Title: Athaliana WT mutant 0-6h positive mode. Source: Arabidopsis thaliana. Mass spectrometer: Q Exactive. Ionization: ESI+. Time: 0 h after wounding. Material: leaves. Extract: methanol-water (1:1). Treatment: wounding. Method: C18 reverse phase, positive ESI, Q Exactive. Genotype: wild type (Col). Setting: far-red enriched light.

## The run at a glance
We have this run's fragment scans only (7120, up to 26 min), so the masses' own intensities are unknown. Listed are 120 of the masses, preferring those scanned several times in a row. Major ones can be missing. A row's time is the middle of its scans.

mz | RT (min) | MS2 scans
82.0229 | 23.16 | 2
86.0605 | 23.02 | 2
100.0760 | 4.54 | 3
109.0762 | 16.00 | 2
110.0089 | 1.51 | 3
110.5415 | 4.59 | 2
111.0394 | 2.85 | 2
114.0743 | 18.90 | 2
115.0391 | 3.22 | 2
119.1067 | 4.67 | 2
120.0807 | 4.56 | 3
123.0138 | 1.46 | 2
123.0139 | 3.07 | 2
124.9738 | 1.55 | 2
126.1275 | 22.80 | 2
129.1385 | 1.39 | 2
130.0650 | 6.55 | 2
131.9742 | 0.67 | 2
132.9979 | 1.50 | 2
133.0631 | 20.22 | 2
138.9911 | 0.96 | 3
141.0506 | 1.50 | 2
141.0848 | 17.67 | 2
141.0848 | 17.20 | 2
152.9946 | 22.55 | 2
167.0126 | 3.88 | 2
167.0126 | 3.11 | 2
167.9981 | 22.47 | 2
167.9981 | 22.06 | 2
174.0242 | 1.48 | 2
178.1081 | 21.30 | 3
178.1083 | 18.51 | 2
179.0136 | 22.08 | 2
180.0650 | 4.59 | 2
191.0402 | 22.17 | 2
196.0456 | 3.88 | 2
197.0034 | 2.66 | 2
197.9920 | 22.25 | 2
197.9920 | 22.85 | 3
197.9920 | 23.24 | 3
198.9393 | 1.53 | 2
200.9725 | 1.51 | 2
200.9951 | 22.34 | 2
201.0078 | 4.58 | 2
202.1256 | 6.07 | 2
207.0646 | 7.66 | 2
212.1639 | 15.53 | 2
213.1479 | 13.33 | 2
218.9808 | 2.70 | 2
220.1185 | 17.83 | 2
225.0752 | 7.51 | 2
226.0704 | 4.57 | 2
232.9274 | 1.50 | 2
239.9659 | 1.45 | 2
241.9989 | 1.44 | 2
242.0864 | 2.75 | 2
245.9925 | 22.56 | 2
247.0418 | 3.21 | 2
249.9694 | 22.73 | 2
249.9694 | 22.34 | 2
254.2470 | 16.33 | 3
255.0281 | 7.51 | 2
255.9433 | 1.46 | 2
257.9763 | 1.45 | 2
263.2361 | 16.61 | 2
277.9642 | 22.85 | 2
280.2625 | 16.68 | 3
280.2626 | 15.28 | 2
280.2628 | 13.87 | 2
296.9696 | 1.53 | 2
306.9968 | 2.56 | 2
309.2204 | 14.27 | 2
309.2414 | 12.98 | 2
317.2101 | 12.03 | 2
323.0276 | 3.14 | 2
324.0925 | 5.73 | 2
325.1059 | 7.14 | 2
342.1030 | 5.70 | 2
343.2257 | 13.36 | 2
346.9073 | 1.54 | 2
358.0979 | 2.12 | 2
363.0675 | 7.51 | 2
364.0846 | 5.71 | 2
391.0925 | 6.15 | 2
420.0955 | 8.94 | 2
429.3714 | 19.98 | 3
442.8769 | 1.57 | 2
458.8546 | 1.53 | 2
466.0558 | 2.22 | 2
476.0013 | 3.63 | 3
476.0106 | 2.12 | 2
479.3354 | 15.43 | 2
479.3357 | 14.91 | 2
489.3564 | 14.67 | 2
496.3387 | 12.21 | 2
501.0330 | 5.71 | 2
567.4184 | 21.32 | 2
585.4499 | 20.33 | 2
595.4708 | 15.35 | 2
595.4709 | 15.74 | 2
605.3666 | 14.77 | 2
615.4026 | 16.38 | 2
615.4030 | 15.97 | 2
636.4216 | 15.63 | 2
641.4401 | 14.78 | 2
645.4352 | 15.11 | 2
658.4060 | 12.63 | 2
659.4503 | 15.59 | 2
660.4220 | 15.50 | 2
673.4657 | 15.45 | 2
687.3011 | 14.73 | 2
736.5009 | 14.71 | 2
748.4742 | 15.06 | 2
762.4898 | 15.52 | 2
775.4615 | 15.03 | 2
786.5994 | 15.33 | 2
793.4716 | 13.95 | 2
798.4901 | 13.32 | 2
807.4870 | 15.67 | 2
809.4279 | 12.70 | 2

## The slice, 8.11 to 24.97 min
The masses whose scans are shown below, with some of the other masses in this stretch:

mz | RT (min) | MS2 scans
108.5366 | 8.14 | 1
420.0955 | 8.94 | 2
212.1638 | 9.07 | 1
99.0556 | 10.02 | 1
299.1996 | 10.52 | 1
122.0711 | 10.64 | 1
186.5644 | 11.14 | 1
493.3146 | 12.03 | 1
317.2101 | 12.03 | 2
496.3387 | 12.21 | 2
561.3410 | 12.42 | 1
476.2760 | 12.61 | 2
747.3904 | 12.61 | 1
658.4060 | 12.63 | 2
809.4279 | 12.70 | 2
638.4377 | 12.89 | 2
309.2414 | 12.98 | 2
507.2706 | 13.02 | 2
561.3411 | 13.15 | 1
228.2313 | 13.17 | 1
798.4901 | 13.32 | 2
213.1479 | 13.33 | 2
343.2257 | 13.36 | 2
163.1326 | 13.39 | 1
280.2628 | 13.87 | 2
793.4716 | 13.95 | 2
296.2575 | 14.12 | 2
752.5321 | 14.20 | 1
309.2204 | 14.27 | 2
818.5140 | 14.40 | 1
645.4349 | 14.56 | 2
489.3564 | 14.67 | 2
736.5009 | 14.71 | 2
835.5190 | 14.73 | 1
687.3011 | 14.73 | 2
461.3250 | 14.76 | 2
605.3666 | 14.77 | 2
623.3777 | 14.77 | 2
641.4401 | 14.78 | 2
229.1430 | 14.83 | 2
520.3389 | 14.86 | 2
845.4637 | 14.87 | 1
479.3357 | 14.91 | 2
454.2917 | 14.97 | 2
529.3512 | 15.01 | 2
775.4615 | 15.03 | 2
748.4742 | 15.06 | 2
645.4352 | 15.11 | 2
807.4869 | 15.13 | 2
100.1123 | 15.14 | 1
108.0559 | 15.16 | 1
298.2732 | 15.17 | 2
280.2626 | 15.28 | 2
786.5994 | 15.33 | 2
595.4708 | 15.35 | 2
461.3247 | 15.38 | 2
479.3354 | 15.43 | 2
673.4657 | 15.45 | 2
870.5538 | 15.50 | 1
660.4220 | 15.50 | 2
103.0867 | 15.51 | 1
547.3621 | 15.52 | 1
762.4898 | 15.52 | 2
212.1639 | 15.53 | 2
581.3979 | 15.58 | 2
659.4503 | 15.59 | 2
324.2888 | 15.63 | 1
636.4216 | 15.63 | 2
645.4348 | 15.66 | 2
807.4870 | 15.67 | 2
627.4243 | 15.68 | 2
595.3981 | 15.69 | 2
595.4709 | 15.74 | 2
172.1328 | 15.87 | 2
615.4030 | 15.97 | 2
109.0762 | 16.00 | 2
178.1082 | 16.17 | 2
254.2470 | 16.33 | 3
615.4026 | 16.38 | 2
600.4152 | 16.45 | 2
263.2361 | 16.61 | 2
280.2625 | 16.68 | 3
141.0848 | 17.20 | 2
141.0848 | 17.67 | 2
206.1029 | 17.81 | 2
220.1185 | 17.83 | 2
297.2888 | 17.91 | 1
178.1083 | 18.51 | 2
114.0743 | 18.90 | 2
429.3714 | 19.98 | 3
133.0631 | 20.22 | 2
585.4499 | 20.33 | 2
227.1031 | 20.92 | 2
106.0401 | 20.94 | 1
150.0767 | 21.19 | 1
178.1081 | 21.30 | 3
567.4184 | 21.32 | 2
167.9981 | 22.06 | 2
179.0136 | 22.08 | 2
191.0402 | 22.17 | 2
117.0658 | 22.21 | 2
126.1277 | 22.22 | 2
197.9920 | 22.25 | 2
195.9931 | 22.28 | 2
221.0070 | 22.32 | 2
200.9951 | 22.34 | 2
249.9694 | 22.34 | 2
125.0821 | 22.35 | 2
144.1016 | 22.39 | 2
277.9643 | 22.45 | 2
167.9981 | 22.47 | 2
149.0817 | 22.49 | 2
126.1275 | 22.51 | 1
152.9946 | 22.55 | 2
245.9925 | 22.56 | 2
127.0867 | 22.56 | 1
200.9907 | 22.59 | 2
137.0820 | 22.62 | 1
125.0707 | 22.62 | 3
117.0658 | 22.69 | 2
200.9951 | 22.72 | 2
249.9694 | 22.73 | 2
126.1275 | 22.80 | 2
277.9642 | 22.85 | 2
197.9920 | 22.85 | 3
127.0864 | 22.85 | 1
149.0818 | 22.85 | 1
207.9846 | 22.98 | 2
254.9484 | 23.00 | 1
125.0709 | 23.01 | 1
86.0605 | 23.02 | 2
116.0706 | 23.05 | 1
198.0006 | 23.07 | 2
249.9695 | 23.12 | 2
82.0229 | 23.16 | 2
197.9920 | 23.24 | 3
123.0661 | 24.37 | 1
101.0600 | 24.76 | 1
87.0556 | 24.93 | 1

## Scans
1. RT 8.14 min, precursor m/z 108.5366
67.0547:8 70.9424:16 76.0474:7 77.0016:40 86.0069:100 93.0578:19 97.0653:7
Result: Unassigned.

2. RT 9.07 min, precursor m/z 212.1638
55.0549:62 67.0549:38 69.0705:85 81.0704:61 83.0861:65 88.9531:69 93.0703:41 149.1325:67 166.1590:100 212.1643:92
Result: Ion formula C12H22NO2+; adduct and structure open.
Fragment ions: 212.1643: precursor; 166.1590: C11H20N+ (CH2O2 lost); 149.1325: C11H17+ (CH5NO2 lost); 93.0703: C7H9+; 83.0861: C6H11+; 81.0704: C6H9+; 69.0705: C5H9+; 67.0549: C5H7+; 55.0549: C4H7+

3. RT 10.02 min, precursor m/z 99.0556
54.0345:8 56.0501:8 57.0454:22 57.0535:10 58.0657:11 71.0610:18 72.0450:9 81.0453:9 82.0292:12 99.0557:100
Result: Ion C4H7N2O+, likely [M+H]+ of C4H6N2O; structure open.
Fragment ions: 99.0557: precursor; 82.0292: C4H4NO+ (NH3 lost); 81.0453: C4H5N2+ (H2O lost); 72.0450: C3H6NO+ (HCN lost); 71.0610: C3H7N2+ (CO lost); 57.0454: C2H5N2+ (C2H2O lost); 56.0501: C3H6N+ (HNCO lost); 54.0345: C3H4N+ (CH3NO lost)
Ranked candidates for C4H6N2O [M+H]+: 3-amino-1,3-dihydropyrrol-2-one, NC1C=CNC1=O (0.07); 4,6-dihydro-1H-pyridazin-5-one, O=C1CC=NNC1 (0.04); 2,5-diazabicyclo[2.2.0]hexan-3-one, O=C1NC2CNC12 (0.03); 4-iminopyrrolidin-2-one, N=C1CNC(=O)C1 (0.03); 1,5-diazaspiro[2.3]hexan-4-one, O=C1NCC12CN2 (0.03); other (0.80)

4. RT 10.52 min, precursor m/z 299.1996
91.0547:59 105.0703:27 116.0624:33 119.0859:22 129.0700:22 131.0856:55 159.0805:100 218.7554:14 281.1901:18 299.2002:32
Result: Ion formula C20H27O2+; adduct and structure open.
Fragment ions: 299.2002: precursor; 281.1901: C20H25O+ (H2O lost); 159.0805: C11H11O+; 131.0856: C10H11+; 129.0700: C10H9+; 119.0859: C9H11+; 116.0624: C9H8+•; 105.0703: C8H9+; 91.0547: C7H7+

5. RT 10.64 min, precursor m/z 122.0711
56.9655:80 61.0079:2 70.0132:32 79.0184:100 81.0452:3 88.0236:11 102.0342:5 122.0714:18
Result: Ion formula probably C6H8N3+. The call may need more than this one scan. Much of the strong signal is not assigned to this ion.

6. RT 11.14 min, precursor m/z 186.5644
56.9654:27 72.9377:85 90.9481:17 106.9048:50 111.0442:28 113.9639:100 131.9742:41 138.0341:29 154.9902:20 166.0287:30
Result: Unknown.

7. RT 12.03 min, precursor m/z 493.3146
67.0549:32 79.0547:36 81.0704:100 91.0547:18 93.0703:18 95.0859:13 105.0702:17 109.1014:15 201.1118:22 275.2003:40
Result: Ion formula C28H45O7+; adduct and structure open.
Fragment ions: 275.2003: C18H27O2+; 109.1014: C8H13+; 105.0702: C8H9+; 95.0859: C7H11+; 93.0703: C7H9+; 91.0547: C7H7+; 81.0704: C6H9+; 79.0547: C6H7+; 67.0549: C5H7+

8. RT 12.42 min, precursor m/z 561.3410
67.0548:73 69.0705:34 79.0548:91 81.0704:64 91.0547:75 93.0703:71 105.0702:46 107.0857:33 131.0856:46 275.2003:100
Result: Ion formula C32H49O8+; adduct and structure open.
Fragment ions: 275.2003: C18H27O2+; 131.0856: C10H11+; 107.0857: C8H11+; 105.0702: C8H9+; 93.0703: C7H9+; 91.0547: C7H7+; 81.0704: C6H9+; 79.0548: C6H7+; 69.0705: C5H9+; 67.0548: C5H7+

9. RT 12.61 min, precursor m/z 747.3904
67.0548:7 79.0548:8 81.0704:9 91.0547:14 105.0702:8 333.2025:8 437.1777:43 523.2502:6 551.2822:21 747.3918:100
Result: Ion formula probably C38H60NaO13+.
Fragment ions: 747.3918: precursor; 551.2822: C27H44NaO10+; 437.1777: C20H30NaO9+; 105.0702: C8H9+; 91.0547: C7H7+; 81.0704: C6H9+; 79.0548: C6H7+; 67.0548: C5H7+

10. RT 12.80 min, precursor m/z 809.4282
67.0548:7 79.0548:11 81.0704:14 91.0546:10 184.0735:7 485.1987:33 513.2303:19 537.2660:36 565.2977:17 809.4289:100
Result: Low-mass fragments fit 91.0546 C7H7+, 81.0704 C6H9+, 79.0548 C6H7+, 67.0548 C5H7+. Possible markers: 91.0546 (benzyl or tropylium).

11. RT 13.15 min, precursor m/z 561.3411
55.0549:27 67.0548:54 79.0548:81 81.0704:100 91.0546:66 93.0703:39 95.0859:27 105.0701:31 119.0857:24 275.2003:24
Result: Ion formula C32H49O8+; adduct and structure open.
Fragment ions: 275.2003: C18H27O2+; 119.0857: C9H11+; 105.0701: C8H9+; 95.0859: C7H11+; 93.0703: C7H9+; 91.0546: C7H7+; 81.0704: C6H9+; 79.0548: C6H7+; 67.0548: C5H7+; 55.0549: C4H7+

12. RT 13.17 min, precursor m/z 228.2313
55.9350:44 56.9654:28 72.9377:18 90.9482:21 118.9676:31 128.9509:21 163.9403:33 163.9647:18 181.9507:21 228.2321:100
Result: Ion formula probably C14H30NO+. The call may need more than this one scan. Much of the strong signal is not assigned to this ion.

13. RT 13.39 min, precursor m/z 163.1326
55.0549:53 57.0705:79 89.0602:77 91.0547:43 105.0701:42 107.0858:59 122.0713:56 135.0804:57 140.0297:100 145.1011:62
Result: Ion C8H19O3+, likely [M+H]+ of C8H18O3; structure open.

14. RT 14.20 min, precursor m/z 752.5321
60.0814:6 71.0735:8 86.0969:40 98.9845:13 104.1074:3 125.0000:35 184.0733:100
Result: Ranked ion formulas (unconfirmed): C39H80NO8P2+, score 0.35. Low-mass fragments fit 86.0969 C5H12N+, 60.0814 C3H10N+.

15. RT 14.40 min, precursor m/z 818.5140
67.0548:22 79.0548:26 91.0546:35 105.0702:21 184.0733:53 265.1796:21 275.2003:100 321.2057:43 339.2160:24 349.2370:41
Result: Low-mass fragments fit 105.0702 C8H9+, 91.0546 C7H7+, 79.0548 C6H7+, 67.0548 C5H7+. Possible markers: 91.0546 (benzyl or tropylium).

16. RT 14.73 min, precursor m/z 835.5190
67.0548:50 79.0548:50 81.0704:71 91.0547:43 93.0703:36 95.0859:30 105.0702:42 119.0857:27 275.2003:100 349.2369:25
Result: Low-mass fragments fit 119.0857 C9H11+, 105.0702 C8H9+, 95.0859 C7H11+, 93.0703 C7H9+, 91.0547 C7H7+, 81.0704 C6H9+, 79.0548 C6H7+, 67.0548 C5H7+. Possible markers: 91.0547 (benzyl or tropylium).

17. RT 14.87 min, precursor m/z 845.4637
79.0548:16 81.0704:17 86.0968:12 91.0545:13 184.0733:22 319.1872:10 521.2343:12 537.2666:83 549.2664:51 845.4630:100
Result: Low-mass fragments fit 91.0545 C7H7+, 86.0968 C5H12N+, 81.0704 C6H9+, 79.0548 C6H7+. Possible markers: 91.0545 (benzyl or tropylium).

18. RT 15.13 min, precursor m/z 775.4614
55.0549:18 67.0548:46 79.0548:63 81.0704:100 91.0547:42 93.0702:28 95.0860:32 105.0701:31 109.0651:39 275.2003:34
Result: Ion formula probably C43H67O12+. This ion alone may not settle the call.
Fragment ions: 275.2003: C18H27O2+; 109.0651: C7H9O+; 105.0701: C8H9+; 95.0860: C7H11+; 93.0702: C7H9+; 91.0547: C7H7+; 81.0704: C6H9+; 79.0548: C6H7+; 67.0548: C5H7+; 55.0549: C4H7+

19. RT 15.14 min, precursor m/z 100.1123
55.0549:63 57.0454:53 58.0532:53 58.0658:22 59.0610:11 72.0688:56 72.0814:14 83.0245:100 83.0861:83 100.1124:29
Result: Ion C6H14N+, likely [M+H]+ of C6H13N; structure open.

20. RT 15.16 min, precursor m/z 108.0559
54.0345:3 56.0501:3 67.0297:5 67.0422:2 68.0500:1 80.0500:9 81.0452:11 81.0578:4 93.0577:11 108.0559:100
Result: Ion formula C5H6N3+; adduct and structure open.

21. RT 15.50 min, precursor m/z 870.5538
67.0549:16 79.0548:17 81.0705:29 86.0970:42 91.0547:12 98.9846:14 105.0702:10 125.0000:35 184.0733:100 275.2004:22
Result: Low-mass fragments fit 105.0702 C8H9+, 91.0547 C7H7+, 86.0970 C5H12N+, 81.0705 C6H9+, 79.0548 C6H7+, 67.0549 C5H7+.

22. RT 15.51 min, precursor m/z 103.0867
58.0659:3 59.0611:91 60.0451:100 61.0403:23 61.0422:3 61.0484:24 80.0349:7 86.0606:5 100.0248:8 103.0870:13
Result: Ion C4H11N2O+, likely [M+H]+ of C4H10N2O; structure open.
Fragment ions: 103.0870: precursor; 86.0606: C4H8NO+ (NH3 lost); 60.0451: C2H6NO+ (C2H5N lost); 59.0611: C2H7N2+ (C2H4O lost)
Ranked candidates for C4H10N2O [M+H]+: 3,5-dimethyl-1,2,4-oxadiazolidine, CC1NOC(C)N1 (0.18); 2,5-dimethyl-1,3,4-oxadiazolidine, CC1NNC(C)O1 (0.07); other (0.75)

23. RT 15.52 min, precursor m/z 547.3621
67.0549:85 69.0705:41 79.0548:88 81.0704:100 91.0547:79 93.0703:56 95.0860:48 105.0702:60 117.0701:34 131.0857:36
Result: Ion formula C32H51O7+; adduct and structure open. This ion alone may not settle the call.
Fragment ions: 131.0857: C10H11+; 117.0701: C9H9+; 105.0702: C8H9+; 95.0860: C7H11+; 93.0703: C7H9+; 91.0547: C7H7+; 81.0704: C6H9+; 79.0548: C6H7+; 69.0705: C5H9+; 67.0549: C5H7+

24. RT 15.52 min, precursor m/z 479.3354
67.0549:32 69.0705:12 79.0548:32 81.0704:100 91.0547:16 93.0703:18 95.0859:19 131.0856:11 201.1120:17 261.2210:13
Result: Ion formula C28H47O6+; adduct and structure open.
Fragment ions: 261.2210: C18H29O+; 201.1120: C10H17O4+; 131.0856: C10H11+; 95.0859: C7H11+; 93.0703: C7H9+; 91.0547: C7H7+; 81.0704: C6H9+; 79.0548: C6H7+; 69.0705: C5H9+; 67.0549: C5H7+

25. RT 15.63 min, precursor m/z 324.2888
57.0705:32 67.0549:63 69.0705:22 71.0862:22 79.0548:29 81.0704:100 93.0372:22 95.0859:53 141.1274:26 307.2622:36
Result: Ion C20H38NO2+, likely [M+NH4]+ of C20H34O2; structure open.
Fragment ions: 141.1274: C9H17O+; 95.0859: C7H11+; 81.0704: C6H9+; 79.0548: C6H7+; 71.0862: C5H11+; 69.0705: C5H9+; 67.0549: C5H7+; 57.0705: C4H9+

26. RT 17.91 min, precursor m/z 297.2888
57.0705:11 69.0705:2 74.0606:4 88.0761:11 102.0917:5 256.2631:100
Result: Ion formula probably C18H37N2O+.

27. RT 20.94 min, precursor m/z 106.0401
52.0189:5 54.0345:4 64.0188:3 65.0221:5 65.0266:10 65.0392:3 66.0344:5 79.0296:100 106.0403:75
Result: Ion C5H4N3+, likely [M+H]+ of C5H3N3; structure open.
Fragment ions: 106.0403: precursor; 79.0296: C4H3N2+ (HCN lost); 66.0344: C4H4N+ (CN2 lost); 52.0189: C3H2N+ (C2H2N2 lost)
Ranked candidates for C5H3N3 [M+H]+: pyridazine-3-carbonitrile, N#Cc1cccnn1 (0.04); 2-pyrazol-4-ylideneacetonitrile, N#CC=C1C=NN=C1 (0.04); pyrrolo[3,4-c]pyrazole, C1=NC=C2C=NN=C12 (0.04); other (0.88)

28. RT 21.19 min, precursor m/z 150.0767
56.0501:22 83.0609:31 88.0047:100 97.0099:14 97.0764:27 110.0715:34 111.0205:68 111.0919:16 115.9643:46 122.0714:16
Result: Low-mass fragments fit 122.0714 C6H8N3+, 111.0919 C6H11N2+, 97.0764 C5H9N2+, 83.0609 C4H7N2+, 56.0501 C3H6N+.

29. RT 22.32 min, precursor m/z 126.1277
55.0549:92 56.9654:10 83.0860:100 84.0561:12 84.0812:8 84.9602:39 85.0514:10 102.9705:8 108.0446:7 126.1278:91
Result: Ion formula C8H16N+; adduct and structure open.
Fragment ions: 126.1278: precursor; 84.0812: C5H10N+ (C3H6 lost); 83.0860: C6H11+ (C2H5N lost); 55.0549: C4H7+ (C4H9N lost)

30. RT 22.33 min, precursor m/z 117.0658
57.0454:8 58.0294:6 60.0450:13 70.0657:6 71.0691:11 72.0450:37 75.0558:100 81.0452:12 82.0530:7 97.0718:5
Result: Ion C4H9N2O2+, likely [M+H]+ of C4H8N2O2; structure open.
Fragment ions: 81.0452: C4H5N2+ (2 H2O lost); 75.0558: C2H7N2O+ (C2H2O lost); 72.0450: C3H6NO+ (CH3NO lost); 60.0450: C2H6NO+ (C2H3NO lost); 58.0294: C2H4NO+ (C2H5NO lost); 57.0454: C2H5N2+ (C2H4O2 lost)
Ranked candidates for C4H8N2O2 [M+H]+: CC(=O)NNC(C)=O (0.22); N-Acetylglycinamide, CC(=O)NCC(N)=O (0.11); N-(formamidomethyl)acetamide, CC(=O)NCNC=O (0.05); other (0.62)

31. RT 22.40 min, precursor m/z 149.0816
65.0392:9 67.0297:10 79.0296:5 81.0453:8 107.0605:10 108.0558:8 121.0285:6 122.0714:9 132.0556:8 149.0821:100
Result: Ion formula C7H9N4+; adduct and structure open.
Fragment ions: 149.0821: precursor; 132.0556: C7H6N3+ (NH3 lost); 122.0714: C6H8N3+ (HCN lost); 108.0558: C5H6N3+ (C2H3N lost); 107.0605: C6H7N2+ (CH2N2 lost); 81.0453: C4H5N2+ (C3H4N2 lost); 79.0296: C4H3N2+ (C3H6N2 lost); 67.0297: C3H3N2+ (C4H6N2 lost); 65.0392: C5H5+ (C2H4N4 lost)

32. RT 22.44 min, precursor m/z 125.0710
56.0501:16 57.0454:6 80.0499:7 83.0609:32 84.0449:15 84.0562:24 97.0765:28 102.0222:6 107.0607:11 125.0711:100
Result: Ion formula C6H9N2O+; adduct and structure open.
Fragment ions: 125.0711: precursor; 107.0607: C6H7N2+ (H2O lost); 97.0765: C5H9N2+ (CO lost); 84.0449: C4H6NO+ (C2H3N lost); 83.0609: C4H7N2+ (C2H2O lost); 80.0499: C5H6N+ (CH3NO lost); 57.0454: C2H5N2+ (C4H4O lost); 56.0501: C3H6N+ (C3H3NO lost)

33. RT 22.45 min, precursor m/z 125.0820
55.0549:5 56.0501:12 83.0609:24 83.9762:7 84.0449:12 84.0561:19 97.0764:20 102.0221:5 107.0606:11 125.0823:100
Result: Ion formula C5H9N4+; adduct and structure open.
Fragment ions: 125.0823: precursor; 84.0561: C3H6N3+ (C2H3N lost); 83.0609: C4H7N2+ (CH2N2 lost); 56.0501: C3H6N+ (C2H3N3 lost)

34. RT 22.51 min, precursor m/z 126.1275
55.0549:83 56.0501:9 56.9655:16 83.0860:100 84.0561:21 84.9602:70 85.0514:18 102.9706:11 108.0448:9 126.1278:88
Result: Ion formula C8H16N+; adduct and structure open.
Fragment ions: 126.1278: precursor; 83.0860: C6H11+ (C2H5N lost); 56.0501: C3H6N+ (C5H10 lost); 55.0549: C4H7+ (C4H9N lost)

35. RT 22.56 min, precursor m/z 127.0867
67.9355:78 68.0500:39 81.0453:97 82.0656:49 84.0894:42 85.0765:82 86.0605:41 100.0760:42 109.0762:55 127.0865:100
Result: Ion formula C6H11N2O+; adduct and structure open.
Fragment ions: 127.0865: precursor; 109.0762: C6H9N2+ (H2O lost); 100.0760: C5H10NO+ (HCN lost); 86.0605: C4H8NO+ (C2H3N lost); 85.0765: C4H9N2+ (C2H2O lost); 82.0656: C5H8N+ (CH3NO lost); 81.0453: C4H5N2+ (C2H6O lost); 68.0500: C4H6N+ (C2H5NO lost)

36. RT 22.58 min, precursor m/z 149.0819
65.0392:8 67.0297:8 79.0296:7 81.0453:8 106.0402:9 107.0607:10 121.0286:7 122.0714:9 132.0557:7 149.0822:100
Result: Ion formula C7H9N4+; adduct and structure open.
Fragment ions: 149.0822: precursor; 132.0557: C7H6N3+ (NH3 lost); 122.0714: C6H8N3+ (HCN lost); 107.0607: C6H7N2+ (CH2N2 lost); 106.0402: C5H4N3+ (C2H5N lost); 81.0453: C4H5N2+ (C3H4N2 lost); 79.0296: C4H3N2+ (C3H6N2 lost); 67.0297: C3H3N2+ (C4H6N2 lost); 65.0392: C5H5+ (C2H4N4 lost)

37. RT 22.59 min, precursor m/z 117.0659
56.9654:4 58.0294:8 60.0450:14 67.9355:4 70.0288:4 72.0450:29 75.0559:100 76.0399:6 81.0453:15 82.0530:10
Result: Ion C4H9N2O2+, likely [M+H]+ of C4H8N2O2; structure open.
Fragment ions: 81.0453: C4H5N2+ (2 H2O lost); 76.0399: C2H6NO2+ (C2H3N lost); 75.0559: C2H7N2O+ (C2H2O lost); 72.0450: C3H6NO+ (CH3NO lost); 60.0450: C2H6NO+ (C2H3NO lost); 58.0294: C2H4NO+ (C2H5NO lost)
Ranked candidates for C4H8N2O2 [M+H]+: CC(=O)NNC(C)=O (0.22); N-Acetylglycinamide, CC(=O)NCC(N)=O (0.11); N-(formamidomethyl)acetamide, CC(=O)NCNC=O (0.05); other (0.62)

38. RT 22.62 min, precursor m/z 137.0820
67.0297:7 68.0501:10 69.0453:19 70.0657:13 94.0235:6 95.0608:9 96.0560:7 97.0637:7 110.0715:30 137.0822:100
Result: Ion formula C6H9N4+; adduct and structure open.
Fragment ions: 137.0822: precursor; 110.0715: C5H8N3+ (HCN lost); 96.0560: C4H6N3+ (C2H3N lost); 95.0608: C5H7N2+ (CH2N2 lost); 70.0657: C4H8N+ (C2HN3 lost); 69.0453: C3H5N2+ (C3H4N2 lost); 68.0501: C4H6N+ (C2H3N3 lost); 67.0297: C3H3N2+ (C3H6N2 lost)

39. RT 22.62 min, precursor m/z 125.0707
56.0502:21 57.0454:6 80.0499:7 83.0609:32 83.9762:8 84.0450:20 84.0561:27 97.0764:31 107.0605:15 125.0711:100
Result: Ion formula C6H9N2O+; adduct and structure open.
Fragment ions: 125.0711: precursor; 107.0605: C6H7N2+ (H2O lost); 97.0764: C5H9N2+ (CO lost); 84.0450: C4H6NO+ (C2H3N lost); 83.0609: C4H7N2+ (C2H2O lost); 80.0499: C5H6N+ (CH3NO lost); 57.0454: C2H5N2+ (C4H4O lost); 56.0502: C3H6N+ (C3H3NO lost)

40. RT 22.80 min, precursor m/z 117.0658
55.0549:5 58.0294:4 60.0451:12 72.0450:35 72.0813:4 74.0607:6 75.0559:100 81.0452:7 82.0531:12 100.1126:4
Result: Ion C4H9N2O2+, likely [M+H]+ of C4H8N2O2; structure open.
Fragment ions: 81.0452: C4H5N2+ (2 H2O lost); 75.0559: C2H7N2O+ (C2H2O lost); 74.0607: C3H8NO+ (HNCO lost); 72.0450: C3H6NO+ (CH3NO lost); 60.0451: C2H6NO+ (C2H3NO lost); 58.0294: C2H4NO+ (C2H5NO lost)
Ranked candidates for C4H8N2O2 [M+H]+: CC(=O)NNC(C)=O (0.22); N-Acetylglycinamide, CC(=O)NCC(N)=O (0.11); N-(formamidomethyl)acetamide, CC(=O)NCNC=O (0.05); other (0.62)

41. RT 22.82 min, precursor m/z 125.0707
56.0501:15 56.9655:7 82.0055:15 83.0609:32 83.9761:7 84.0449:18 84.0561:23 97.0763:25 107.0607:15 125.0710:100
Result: Ion formula C6H9N2O+; adduct and structure open.
Fragment ions: 125.0710: precursor; 107.0607: C6H7N2+ (H2O lost); 97.0763: C5H9N2+ (CO lost); 84.0449: C4H6NO+ (C2H3N lost); 83.0609: C4H7N2+ (C2H2O lost); 56.0501: C3H6N+ (C3H3NO lost)

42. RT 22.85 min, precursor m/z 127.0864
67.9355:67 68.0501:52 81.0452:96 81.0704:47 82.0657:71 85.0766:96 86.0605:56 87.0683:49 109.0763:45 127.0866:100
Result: Ion formula C6H11N2O+; adduct and structure open.
Fragment ions: 127.0866: precursor; 109.0763: C6H9N2+ (H2O lost); 86.0605: C4H8NO+ (C2H3N lost); 85.0766: C4H9N2+ (C2H2O lost); 82.0657: C5H8N+ (CH3NO lost); 81.0452: C4H5N2+ (C2H6O lost); 68.0501: C4H6N+ (C2H5NO lost)

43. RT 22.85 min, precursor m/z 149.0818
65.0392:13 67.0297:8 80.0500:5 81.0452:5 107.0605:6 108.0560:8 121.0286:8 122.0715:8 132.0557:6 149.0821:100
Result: Ion formula C7H9N4+; adduct and structure open.
Fragment ions: 149.0821: precursor; 132.0557: C7H6N3+ (NH3 lost); 122.0715: C6H8N3+ (HCN lost); 108.0560: C5H6N3+ (C2H3N lost); 107.0605: C6H7N2+ (CH2N2 lost); 81.0452: C4H5N2+ (C3H4N2 lost); 80.0500: C5H6N+ (C2H3N3 lost); 67.0297: C3H3N2+ (C4H6N2 lost); 65.0392: C5H5+ (C2H4N4 lost)

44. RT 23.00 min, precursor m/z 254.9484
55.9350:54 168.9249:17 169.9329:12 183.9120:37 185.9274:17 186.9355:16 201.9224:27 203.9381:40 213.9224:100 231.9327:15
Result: Likely inorganic or metal-containing ion.

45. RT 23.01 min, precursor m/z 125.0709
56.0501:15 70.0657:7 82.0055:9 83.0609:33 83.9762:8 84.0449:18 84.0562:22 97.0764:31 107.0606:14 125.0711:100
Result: Ion formula C6H9N2O+; adduct and structure open.
Fragment ions: 125.0711: precursor; 107.0606: C6H7N2+ (H2O lost); 97.0764: C5H9N2+ (CO lost); 84.0449: C4H6NO+ (C2H3N lost); 83.0609: C4H7N2+ (C2H2O lost); 70.0657: C4H8N+ (C2HNO lost); 56.0501: C3H6N+ (C3H3NO lost)

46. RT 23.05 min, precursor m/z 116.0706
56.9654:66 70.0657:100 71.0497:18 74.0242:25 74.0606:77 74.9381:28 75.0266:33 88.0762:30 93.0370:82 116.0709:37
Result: Ion C5H10NO2+, likely [M+H]+ of C5H9NO2; structure open.
Fragment ions: 116.0709: precursor; 88.0762: C4H10NO+ (CO lost); 74.0606: C3H8NO+ (C2H2O lost); 74.0242: C2H4NO2+ (C3H6 lost); 71.0497: C4H7O+ (CH3NO lost); 70.0657: C4H8N+ (CH2O2 lost)
Ranked candidates for C5H9NO2 [M+H]+: Allylglycine, C=CCC(N)C(=O)O (0.08); Proline, O=C(O)C1CCCN1 (0.08); 3-amino-5-methyloxolan-2-one, CC1CC(N)C(=O)O1 (0.04); other (0.80)

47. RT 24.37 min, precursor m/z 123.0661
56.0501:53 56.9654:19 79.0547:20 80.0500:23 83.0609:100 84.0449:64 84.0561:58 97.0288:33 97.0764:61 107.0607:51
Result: Ion C5H7N4+, likely [M+H]+ of C5H6N4; structure open. Much of the strong signal is not assigned to this ion.

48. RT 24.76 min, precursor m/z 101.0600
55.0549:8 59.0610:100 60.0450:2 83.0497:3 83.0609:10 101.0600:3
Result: Low-mass fragments fit 59.0610 C2H7N2+, 55.0549 C4H7+.

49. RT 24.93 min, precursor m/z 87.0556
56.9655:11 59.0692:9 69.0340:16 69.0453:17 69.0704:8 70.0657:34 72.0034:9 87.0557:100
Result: Mass differences fit H2O to 69.0453. Low-mass fragments fit 69.0453 C3H5N2+.

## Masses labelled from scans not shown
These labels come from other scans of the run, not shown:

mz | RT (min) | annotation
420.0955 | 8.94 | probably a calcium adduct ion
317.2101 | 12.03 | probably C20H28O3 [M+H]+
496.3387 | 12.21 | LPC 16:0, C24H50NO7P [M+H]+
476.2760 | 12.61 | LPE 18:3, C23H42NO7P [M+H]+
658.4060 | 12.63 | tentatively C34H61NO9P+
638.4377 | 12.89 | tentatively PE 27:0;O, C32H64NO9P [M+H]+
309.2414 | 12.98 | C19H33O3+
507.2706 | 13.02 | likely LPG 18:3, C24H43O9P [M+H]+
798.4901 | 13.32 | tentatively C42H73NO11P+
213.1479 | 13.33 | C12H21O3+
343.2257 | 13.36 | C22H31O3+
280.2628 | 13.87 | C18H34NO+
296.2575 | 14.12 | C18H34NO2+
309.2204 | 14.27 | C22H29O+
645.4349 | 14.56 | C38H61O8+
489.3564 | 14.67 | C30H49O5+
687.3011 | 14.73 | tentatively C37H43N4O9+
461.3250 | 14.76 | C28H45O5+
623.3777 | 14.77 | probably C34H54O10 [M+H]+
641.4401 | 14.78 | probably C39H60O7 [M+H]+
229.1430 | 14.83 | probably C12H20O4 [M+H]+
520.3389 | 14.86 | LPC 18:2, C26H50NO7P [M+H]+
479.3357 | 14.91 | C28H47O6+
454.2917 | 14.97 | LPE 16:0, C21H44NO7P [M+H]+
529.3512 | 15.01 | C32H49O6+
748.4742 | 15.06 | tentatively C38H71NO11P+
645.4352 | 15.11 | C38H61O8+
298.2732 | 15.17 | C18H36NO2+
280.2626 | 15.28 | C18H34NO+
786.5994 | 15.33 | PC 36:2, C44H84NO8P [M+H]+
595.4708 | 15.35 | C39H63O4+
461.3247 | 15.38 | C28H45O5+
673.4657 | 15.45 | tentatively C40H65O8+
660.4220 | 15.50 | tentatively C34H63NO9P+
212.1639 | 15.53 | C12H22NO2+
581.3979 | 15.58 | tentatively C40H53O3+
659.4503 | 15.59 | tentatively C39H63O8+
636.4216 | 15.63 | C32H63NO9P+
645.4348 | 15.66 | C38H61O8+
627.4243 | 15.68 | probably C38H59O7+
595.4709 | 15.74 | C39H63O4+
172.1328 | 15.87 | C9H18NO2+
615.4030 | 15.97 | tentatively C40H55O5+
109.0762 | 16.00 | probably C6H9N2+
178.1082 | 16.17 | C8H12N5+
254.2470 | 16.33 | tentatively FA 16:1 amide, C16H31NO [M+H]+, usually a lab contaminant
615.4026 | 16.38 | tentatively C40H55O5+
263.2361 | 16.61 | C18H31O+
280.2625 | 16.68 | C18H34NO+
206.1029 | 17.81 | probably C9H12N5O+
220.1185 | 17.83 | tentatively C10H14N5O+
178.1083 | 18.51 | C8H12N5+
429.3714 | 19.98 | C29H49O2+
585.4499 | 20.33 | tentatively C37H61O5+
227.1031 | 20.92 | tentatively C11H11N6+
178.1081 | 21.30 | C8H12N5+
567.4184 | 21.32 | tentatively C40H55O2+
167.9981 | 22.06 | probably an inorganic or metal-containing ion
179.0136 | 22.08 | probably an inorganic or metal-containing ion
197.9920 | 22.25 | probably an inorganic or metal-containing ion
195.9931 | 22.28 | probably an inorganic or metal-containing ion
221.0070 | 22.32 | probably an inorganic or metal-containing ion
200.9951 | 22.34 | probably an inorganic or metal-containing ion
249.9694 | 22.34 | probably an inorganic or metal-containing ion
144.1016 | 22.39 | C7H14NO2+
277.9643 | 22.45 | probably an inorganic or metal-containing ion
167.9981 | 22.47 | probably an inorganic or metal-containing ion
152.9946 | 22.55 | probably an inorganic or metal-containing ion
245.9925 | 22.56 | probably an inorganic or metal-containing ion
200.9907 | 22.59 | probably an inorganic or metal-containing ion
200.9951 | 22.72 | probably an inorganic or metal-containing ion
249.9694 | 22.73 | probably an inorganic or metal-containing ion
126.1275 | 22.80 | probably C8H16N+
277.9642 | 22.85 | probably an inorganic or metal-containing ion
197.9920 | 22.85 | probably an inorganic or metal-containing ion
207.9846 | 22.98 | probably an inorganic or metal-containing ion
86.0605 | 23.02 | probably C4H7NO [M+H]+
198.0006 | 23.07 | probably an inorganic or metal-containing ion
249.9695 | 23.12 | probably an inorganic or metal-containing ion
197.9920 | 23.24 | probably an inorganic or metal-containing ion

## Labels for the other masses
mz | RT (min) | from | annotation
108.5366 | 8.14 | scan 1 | unassigned
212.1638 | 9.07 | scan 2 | C12H22NO2+
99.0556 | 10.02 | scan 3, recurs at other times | probably C4H6N2O [M+H]+ (perhaps background, or a peak's tail)
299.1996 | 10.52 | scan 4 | C20H27O2+
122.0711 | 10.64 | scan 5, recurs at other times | tentatively C6H8N3+ (the spectrum may be mixed) (perhaps background, or a peak's tail)
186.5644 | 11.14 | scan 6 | unassigned
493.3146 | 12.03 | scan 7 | C28H45O7+
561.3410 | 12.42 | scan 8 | C32H49O8+
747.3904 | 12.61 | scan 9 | tentatively C38H60NaO13+
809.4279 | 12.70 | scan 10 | unassigned
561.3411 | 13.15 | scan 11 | C32H49O8+
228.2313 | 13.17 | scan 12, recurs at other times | tentatively C14H30NO+ (the spectrum may be mixed) (perhaps background, or a peak's tail)
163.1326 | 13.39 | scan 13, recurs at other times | probably C8H18O3 [M+H]+ (perhaps background, or a peak's tail)
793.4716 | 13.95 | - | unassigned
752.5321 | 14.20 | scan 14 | unassigned
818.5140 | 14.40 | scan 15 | unassigned
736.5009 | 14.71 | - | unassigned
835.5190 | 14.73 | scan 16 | unassigned
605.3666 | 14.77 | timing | probably [M+H-H2O]+ of the molecule that gives 623.3777 (C34H54O10)
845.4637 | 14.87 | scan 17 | unassigned
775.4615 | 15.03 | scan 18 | tentatively C43H67O12+
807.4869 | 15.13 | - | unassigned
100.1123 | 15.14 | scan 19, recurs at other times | probably C6H13N [M+H]+ (perhaps background, or a peak's tail)
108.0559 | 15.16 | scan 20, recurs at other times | probably C5H6N3+ (perhaps background, or a peak's tail)
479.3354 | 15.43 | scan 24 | C28H47O6+
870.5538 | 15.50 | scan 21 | unassigned
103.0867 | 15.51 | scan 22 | probably C4H10N2O [M+H]+
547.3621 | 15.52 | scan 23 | probably C32H51O7+
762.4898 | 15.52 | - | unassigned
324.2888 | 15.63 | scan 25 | probably C20H34O2 [M+NH4]+
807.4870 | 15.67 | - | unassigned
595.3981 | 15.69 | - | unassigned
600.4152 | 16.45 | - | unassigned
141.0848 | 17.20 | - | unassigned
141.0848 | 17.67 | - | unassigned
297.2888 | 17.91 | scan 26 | tentatively C18H37N2O+
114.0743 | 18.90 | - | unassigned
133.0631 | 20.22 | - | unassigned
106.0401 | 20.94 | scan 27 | probably C5H3N3 [M+H]+
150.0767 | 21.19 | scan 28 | unassigned
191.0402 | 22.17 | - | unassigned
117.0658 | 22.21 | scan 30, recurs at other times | probably C4H8N2O2 [M+H]+ (perhaps background, or a peak's tail)
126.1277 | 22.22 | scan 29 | C8H16N+
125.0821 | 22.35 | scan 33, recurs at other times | C5H9N4+ (perhaps background, or a peak's tail)
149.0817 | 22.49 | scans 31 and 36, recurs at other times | C7H9N4+ (perhaps background, or a peak's tail)
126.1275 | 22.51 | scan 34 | C8H16N+
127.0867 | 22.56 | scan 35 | C6H11N2O+
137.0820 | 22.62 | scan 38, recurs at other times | C6H9N4+ (perhaps background, or a peak's tail)
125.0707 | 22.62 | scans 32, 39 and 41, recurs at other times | C6H9N2O+ (perhaps background, or a peak's tail)
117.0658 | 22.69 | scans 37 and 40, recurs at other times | probably C4H8N2O2 [M+H]+ (perhaps background, or a peak's tail)
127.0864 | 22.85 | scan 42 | C6H11N2O+
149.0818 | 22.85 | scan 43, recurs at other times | C7H9N4+ (perhaps background, or a peak's tail)
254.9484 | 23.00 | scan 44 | probably an inorganic or metal-containing ion
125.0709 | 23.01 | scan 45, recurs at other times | C6H9N2O+ (perhaps background, or a peak's tail)
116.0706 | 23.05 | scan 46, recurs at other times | probably C5H9NO2 [M+H]+ (perhaps background, or a peak's tail)
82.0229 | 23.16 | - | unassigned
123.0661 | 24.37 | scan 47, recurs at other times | probably C5H6N4 [M+H]+ (the spectrum may be mixed) (perhaps background, or a peak's tail)
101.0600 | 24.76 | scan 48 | unassigned
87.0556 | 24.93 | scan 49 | unassigned

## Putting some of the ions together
- At 14.77 min, 2 masses probably come from one molecule, C34H54O10: 623.3777 [M+H]+ and 605.3666 [M+H-H2O]+.